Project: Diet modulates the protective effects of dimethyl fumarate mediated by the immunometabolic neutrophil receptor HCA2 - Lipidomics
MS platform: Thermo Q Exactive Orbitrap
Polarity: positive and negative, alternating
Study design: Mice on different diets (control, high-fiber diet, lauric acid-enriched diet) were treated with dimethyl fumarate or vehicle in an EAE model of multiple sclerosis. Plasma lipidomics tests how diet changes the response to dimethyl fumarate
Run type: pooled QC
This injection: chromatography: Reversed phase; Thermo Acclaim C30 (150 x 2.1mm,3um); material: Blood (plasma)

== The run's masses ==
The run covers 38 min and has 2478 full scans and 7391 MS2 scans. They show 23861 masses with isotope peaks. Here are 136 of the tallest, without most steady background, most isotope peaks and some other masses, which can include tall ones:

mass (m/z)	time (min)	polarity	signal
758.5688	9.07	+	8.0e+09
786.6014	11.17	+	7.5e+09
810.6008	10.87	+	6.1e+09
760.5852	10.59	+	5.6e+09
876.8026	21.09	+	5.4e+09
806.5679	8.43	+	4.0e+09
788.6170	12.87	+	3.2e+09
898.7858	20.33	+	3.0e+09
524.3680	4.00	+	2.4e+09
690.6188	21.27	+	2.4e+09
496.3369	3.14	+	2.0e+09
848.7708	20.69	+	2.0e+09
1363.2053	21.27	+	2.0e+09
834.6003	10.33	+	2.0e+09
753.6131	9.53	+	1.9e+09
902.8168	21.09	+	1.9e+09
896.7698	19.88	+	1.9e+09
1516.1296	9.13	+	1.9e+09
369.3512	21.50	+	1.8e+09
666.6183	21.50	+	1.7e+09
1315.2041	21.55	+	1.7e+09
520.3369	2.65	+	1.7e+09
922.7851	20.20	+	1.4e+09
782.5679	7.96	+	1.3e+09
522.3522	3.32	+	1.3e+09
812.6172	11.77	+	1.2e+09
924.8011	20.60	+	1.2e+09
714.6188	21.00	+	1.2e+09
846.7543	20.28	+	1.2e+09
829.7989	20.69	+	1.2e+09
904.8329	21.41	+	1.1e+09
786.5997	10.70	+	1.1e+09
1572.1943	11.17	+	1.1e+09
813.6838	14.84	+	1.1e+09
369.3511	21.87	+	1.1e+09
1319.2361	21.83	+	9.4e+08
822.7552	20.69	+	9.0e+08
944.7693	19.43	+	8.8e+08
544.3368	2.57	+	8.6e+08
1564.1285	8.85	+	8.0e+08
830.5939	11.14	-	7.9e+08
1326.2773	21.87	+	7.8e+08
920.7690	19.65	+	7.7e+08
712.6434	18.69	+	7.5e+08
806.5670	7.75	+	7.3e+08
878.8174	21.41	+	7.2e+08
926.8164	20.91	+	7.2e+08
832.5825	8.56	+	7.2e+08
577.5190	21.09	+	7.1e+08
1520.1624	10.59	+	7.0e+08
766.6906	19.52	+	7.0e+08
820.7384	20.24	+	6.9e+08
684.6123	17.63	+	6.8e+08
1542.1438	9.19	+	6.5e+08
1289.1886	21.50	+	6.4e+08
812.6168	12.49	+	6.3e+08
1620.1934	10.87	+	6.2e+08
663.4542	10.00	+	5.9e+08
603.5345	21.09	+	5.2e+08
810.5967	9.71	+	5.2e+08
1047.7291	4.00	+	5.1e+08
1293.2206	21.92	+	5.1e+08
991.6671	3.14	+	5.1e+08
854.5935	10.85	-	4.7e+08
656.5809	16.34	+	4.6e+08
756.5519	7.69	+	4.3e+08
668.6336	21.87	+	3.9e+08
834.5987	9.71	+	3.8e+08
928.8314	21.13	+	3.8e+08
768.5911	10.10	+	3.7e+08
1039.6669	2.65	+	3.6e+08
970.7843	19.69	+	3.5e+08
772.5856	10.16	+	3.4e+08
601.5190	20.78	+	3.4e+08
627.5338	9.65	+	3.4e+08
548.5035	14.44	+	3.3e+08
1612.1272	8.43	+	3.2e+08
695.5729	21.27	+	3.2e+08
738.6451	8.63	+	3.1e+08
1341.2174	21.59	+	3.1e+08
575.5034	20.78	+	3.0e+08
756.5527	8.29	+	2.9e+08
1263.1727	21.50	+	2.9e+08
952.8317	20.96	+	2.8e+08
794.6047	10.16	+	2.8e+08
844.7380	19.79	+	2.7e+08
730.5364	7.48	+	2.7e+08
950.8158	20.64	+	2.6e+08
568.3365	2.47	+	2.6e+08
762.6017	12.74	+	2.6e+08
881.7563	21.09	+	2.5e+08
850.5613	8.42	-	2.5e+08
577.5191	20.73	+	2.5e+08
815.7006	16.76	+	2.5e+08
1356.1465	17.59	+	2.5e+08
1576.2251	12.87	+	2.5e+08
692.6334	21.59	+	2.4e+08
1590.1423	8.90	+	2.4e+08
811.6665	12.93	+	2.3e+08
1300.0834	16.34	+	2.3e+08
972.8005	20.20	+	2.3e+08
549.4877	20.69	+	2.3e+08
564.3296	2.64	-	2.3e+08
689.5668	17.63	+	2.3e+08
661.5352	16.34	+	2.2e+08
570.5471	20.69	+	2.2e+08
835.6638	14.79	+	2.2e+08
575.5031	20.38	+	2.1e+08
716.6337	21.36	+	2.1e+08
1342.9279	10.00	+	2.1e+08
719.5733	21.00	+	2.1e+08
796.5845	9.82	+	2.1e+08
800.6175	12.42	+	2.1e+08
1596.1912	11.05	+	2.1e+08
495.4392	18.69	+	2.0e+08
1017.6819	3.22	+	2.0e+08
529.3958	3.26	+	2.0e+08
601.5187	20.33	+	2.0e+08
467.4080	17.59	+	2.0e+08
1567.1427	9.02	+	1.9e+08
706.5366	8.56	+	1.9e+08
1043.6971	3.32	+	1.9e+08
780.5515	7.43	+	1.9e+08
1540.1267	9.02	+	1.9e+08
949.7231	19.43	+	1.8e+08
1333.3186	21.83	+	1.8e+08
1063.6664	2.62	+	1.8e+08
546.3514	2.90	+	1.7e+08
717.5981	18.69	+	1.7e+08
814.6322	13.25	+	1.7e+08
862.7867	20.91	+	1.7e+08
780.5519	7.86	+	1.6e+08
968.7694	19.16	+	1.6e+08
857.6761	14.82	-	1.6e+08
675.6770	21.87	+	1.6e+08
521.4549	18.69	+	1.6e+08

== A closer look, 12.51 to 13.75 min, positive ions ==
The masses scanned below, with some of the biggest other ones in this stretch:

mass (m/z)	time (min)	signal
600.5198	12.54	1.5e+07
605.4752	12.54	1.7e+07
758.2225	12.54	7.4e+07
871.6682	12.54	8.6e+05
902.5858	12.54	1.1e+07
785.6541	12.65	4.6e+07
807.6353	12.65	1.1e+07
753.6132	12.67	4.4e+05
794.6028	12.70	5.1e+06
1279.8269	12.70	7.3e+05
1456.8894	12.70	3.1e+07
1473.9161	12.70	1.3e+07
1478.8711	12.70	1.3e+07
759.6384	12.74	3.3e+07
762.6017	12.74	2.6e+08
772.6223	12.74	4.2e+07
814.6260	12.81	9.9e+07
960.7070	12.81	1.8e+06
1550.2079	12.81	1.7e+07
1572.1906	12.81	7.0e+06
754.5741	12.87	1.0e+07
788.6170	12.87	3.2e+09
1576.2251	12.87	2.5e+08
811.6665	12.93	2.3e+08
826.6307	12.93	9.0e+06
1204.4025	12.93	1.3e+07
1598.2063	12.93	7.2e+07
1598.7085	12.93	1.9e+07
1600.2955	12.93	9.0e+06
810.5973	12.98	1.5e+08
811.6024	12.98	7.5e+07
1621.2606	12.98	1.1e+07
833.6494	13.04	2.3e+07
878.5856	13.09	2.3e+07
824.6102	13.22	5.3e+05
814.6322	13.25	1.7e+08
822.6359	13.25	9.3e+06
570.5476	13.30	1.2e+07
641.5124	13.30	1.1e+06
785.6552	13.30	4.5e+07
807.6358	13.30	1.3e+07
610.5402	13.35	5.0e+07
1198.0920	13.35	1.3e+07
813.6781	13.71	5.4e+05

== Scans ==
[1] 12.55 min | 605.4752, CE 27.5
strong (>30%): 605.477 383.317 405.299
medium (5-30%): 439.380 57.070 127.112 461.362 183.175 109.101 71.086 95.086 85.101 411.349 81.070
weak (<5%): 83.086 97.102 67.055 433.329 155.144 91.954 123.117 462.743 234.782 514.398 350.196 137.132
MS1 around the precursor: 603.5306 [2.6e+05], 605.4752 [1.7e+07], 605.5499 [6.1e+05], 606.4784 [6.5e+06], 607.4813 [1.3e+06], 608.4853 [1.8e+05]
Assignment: C35H66NaO6+; most likely C35H66O6 as [M+Na]+. No structure assigned. Estimated probability 1.00. Class: Glycerolipids.
Fragment ions:
- 605.477 C35H66NaO6+ (precursor)
- 461.362 C27H50NaO4+
- 433.329 C25H46NaO4+
- 405.299 C23H42NaO4+
- 183.175 C12H23O+
- 155.144 C10H19O+
- 127.112 C8H15O+
- 123.117 C9H15+
- 109.101 C8H13+
- 97.102 C7H13+
- 95.086 C7H11+
- 85.101 C6H13+
- 83.086 C6H11+
- 81.070 C6H9+
- 71.086 C5H11+
- 67.055 C5H7+
- 57.070 C4H9+

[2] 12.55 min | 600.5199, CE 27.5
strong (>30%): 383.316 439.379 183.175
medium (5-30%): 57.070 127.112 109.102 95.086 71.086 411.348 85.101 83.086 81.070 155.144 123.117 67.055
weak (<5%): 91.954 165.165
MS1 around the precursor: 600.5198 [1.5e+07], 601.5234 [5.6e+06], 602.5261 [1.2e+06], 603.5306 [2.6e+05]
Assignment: Appears at about the same time as scan 1, and the two masses fit one molecule, C35H66O6, as [M+Na]+ there and [M+NH4]+ here. [M+NH4]+ of TG 32:0, C35H66O6 (rule-based lipid annotation).
Fragment ions:
- 439.379 C27H51O4+
- 411.348 C25H47O4+
- 383.316 C23H43O4+
- 183.175 C12H23O+
- 155.144 C10H19O+
- 127.112 C8H15O+
- 123.117 C9H15+
- 109.102 C8H13+
- 95.086 C7H11+
- 85.101 C6H13+
- 83.086 C6H11+
- 81.070 C6H9+
- 71.086 C5H11+
- 67.055 C5H7+
- 57.070 C4H9+

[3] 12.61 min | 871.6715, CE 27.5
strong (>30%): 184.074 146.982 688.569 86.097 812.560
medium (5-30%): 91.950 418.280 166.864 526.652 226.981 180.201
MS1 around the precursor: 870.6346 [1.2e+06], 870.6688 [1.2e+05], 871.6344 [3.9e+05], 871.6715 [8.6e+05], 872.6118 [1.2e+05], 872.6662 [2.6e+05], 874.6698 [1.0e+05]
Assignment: Tentatively the lipid SM 47:8;O2 (C52H91N2O6P, [M+H]+). Estimated probability 0.54.
Fragment ions:
- 184.074 C5H15NO4P+
- 86.097 C5H12N+

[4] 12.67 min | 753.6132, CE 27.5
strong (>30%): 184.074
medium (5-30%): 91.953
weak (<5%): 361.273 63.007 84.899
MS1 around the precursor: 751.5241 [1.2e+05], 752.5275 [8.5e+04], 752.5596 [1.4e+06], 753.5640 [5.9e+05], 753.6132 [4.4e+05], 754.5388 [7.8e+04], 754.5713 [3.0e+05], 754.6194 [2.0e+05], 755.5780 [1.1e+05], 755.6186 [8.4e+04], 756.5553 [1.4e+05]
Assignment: Tentative formulas, best first: C45H86O6P+ 0.19. The spectrum may be mixed.

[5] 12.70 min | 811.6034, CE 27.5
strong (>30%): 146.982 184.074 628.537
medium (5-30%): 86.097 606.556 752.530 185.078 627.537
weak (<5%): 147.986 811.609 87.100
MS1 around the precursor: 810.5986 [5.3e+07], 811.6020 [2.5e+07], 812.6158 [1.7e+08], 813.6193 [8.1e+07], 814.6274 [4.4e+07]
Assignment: Composition C44H86NNaO8P+; not identified further. The selected precursor is its M+1 isotope peak. Estimated probability 0.91.

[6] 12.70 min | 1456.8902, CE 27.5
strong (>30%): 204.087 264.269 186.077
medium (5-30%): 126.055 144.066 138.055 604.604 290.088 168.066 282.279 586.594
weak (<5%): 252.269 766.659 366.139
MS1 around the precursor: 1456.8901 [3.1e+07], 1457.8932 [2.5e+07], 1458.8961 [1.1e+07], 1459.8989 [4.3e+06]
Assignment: C71H130N3O27+; most likely C71H129N3O27 as [M+H]+. No structure assigned. Estimated probability 0.88. Class: Sphingolipids.
Chance of each structure for C71H129N3O27 [M+H]+:
- CCCCCCCCCCCCCC=CC(O)C(COC1OC(CO)C(OC2OC(CO)C(OC3OC(CO)C(O)C(O)C3NC(C)=O)C(OC3(C(=O)O)CC(O)C(NC(=O)CO)C(C(O)C(O)CO)O3)C2O)C(O)C1O)NC(=O)CCCCCCCCCCCCCCCCCCCCC (0.46)
- other (0.54)
Fragment ions:
- 290.088 C11H16NO8+
- 282.279 C18H36NO+
- 264.269 C18H34N+
- 252.269 C17H34N+
- 204.087 C8H14NO5+
- 186.077 C8H12NO4+
- 168.066 C8H10NO3+
- 144.066 C6H10NO3+
- 138.055 C7H8NO2+
- 126.055 C6H8NO2+

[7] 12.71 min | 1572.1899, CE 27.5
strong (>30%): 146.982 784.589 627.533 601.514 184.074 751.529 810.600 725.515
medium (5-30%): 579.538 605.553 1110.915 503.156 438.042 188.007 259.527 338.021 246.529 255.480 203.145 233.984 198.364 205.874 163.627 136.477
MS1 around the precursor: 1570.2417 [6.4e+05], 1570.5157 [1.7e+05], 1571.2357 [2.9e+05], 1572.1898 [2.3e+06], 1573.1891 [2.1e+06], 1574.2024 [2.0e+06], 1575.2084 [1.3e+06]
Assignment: Best ion formula, uncertain: C88H169N2O16P2+. This ion alone may not settle the call. Much of the strong signal is not assigned to this ion.

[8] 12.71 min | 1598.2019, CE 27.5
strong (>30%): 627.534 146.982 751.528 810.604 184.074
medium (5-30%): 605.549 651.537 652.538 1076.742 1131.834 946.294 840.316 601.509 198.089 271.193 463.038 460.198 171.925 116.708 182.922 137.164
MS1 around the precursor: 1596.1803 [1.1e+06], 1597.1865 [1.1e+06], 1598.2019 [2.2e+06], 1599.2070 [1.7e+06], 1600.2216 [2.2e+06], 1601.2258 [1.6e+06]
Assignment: Best ion formula, uncertain: C88H172N2NaO16P2+. This ion alone may not settle the call. Much of the strong signal is not assigned to this ion.

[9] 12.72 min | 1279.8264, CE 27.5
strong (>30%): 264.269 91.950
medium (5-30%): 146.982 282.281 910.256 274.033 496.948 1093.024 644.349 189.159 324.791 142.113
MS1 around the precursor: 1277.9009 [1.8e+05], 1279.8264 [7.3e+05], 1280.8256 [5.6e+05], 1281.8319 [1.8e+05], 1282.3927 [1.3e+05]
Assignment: Best ion formula, uncertain: C65H119N2O22+. This scan alone may not settle the call. Much of the strong signal is not assigned to this ion.

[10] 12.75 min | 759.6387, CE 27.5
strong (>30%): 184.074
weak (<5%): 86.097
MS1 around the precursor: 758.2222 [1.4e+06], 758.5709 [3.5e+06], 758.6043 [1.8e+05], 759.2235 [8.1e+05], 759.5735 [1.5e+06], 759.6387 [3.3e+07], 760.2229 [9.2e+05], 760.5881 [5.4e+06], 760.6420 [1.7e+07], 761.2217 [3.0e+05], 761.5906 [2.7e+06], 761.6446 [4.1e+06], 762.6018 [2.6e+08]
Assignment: C43H88N2O6P+; most likely C43H87N2O6P as [M+H]+. No structure assigned. Estimated probability 0.99. Class: Sphingolipids.
Fragment ions:
- 184.074 C5H15NO4P+
- 86.097 C5H12N+

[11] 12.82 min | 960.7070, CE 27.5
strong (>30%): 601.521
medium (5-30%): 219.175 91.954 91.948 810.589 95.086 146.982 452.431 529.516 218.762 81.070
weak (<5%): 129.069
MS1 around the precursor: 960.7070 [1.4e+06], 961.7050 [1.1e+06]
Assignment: Low-mass fragments fit 95.086 C7H11+, 81.070 C6H9+.

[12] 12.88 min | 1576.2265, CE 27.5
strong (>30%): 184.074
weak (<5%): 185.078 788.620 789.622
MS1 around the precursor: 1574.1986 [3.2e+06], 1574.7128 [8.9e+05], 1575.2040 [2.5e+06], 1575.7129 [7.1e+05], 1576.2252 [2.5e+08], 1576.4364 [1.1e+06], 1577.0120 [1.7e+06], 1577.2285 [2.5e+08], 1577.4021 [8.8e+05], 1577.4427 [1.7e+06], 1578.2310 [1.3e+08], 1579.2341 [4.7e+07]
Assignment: Probably PC 36:1, C44H86NO8P, as [2M+H]+. This ion alone may not settle the call. Estimated probability 0.88.
Fragment ions:
- 184.074 C5H15NO4P+

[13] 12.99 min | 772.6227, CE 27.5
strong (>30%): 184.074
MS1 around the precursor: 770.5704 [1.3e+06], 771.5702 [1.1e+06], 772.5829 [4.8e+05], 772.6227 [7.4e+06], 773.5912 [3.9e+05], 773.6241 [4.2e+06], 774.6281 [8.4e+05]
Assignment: C44H87NO7P+; most likely C44H86NO7P as [M+H]+. No structure assigned. Estimated probability 0.96. Class: Glycerophospholipids.
Fragment ions:
- 184.074 C5H15NO4P+

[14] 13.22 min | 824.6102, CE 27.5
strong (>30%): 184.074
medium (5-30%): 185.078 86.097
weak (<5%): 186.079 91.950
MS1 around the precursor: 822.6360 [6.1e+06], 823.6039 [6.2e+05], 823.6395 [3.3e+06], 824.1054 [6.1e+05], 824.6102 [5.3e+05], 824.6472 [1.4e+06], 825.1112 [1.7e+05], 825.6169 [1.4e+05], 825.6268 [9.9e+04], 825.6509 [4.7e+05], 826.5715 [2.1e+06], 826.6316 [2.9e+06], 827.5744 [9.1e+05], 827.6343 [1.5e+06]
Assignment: Composition C45H88NNaO8P+; not identified further. Estimated probability 0.92. Class: Glycerophospholipids. This ion alone may not settle the call.
Fragment ions:
- 86.097 C5H12N+

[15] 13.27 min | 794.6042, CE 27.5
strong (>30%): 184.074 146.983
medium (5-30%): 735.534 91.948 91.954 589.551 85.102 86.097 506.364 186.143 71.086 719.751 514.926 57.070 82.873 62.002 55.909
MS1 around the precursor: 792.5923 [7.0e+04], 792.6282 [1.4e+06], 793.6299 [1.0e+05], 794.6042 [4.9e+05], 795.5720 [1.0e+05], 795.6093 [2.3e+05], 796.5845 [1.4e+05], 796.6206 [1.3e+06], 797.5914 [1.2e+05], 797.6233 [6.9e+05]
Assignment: [M+H]+ of PC O-38:5, C46H84NO7P. Estimated probability 1.00.
Fragment ions:
- 735.534 C43H76O7P+ loss of C3H9N
- 506.364 C26H53NO6P+
- 184.074 C5H15NO4P+
- 86.097 C5H12N+
- 85.102 C6H13+
- 71.086 C5H11+
- 62.002 C4N+
- 57.070 C4H9+

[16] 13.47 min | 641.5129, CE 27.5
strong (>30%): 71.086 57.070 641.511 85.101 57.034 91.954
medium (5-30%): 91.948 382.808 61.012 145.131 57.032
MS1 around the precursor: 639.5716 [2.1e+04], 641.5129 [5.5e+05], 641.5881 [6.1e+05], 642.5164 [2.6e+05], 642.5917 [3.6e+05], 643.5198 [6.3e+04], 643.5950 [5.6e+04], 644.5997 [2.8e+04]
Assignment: Low-mass fragments fit 85.101 C6H13+, 71.086 C5H11+, 57.070 C4H9+, 57.034 C3H5O+. The spectrum may be mixed.

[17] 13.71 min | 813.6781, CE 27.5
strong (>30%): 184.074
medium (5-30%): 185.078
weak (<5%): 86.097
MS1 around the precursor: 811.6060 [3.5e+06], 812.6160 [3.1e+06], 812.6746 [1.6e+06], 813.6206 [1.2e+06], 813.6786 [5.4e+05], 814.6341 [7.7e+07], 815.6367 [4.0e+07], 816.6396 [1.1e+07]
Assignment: C47H94N2O6P+; most likely C47H93N2O6P as [M+H]+. No structure assigned. Estimated probability 0.97. Class: Sphingolipids.
Fragment ions:
- 184.074 C5H15NO4P+

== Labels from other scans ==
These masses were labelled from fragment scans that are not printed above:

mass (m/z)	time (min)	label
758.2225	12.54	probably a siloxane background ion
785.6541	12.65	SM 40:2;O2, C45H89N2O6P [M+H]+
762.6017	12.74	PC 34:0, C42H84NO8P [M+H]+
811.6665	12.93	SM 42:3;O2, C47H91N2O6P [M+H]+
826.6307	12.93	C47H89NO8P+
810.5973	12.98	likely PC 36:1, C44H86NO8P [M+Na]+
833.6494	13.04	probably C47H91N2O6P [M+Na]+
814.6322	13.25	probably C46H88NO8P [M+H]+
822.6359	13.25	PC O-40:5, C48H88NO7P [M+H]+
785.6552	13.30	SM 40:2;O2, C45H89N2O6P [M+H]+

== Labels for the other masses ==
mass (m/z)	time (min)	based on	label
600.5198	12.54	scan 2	TG 32:0, C35H66O6 [M+NH4]+
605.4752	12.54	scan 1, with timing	probably [M+Na]+ of the molecule that gives 600.5198 (TG 32:0)
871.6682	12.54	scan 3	tentatively SM 47:8;O2, C52H91N2O6P [M+H]+
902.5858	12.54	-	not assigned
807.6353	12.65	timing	probably [M+Na]+ of the molecule that gives 785.6541 (SM 40:2;O2)
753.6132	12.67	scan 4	not assigned
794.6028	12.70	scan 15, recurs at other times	PC O-38:5, C46H84NO7P [M+H]+ (perhaps background, or a peak's tail)
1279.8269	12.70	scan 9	tentatively C65H119N2O22+ (the spectrum may be mixed)
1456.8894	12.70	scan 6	probably C71H129N3O27 [M+H]+
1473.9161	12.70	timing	probably [M+NH4]+ of the molecule that gives 1456.8894 (C71H129N3O27)
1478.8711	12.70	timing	probably [M+Na]+ of the molecule that gives 1456.8894 (C71H129N3O27)
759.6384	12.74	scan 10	probably C43H87N2O6P [M+H]+
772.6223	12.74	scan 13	probably C44H86NO7P [M+H]+
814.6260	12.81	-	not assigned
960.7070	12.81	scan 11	not assigned
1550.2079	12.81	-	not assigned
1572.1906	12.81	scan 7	tentatively C88H169N2O16P2+ (the spectrum may be mixed)
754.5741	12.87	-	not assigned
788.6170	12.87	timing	probably [M+H]+ of the molecule that gives 1576.2251 (likely PC 36:1)
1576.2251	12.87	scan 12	likely PC 36:1, C44H86NO8P [2M+H]+
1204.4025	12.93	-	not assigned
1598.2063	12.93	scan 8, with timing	probably [2M+Na]+ of the molecule that gives 810.5973 (likely PC 36:1)
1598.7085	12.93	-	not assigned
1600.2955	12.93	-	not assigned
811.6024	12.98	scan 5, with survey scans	probably an isotope peak of 810.5973
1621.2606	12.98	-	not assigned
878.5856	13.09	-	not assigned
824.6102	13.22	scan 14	probably C45H88NNaO8P+
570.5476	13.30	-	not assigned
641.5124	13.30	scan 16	not assigned
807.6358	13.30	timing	probably [M+Na]+ of the molecule that gives 785.6552 (SM 40:2;O2)
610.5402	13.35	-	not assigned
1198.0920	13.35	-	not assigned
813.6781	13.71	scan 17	probably C47H93N2O6P [M+H]+

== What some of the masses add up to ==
- At 12.54 min, 2 masses probably come from one molecule, TG 32:0 (C35H66O6): 600.5198 [M+NH4]+ and 605.4752 [M+Na]+.
- At 12.65 min, 2 masses probably come from one molecule, SM 40:2;O2 (C45H89N2O6P): 785.6541 [M+H]+ and 807.6353 [M+Na]+.
- At 12.70 min, 3 masses probably come from one molecule, C71H129N3O27: 1456.8894 [M+H]+, 1478.8711 [M+Na]+ and 1473.9161 [M+NH4]+.
- At 12.87 min, 2 masses probably come from one molecule, likely PC 36:1 (C44H86NO8P): 1576.2251 [2M+H]+ and 788.6170 [M+H]+.
- At 12.98 min, 2 masses probably come from one molecule, likely PC 36:1 (C44H86NO8P): 810.5973 [M+Na]+ and 1598.2063 [2M+Na]+.
- At 13.30 min, 2 masses probably come from one molecule, SM 40:2;O2 (C45H89N2O6P): 785.6552 [M+H]+ and 807.6358 [M+Na]+.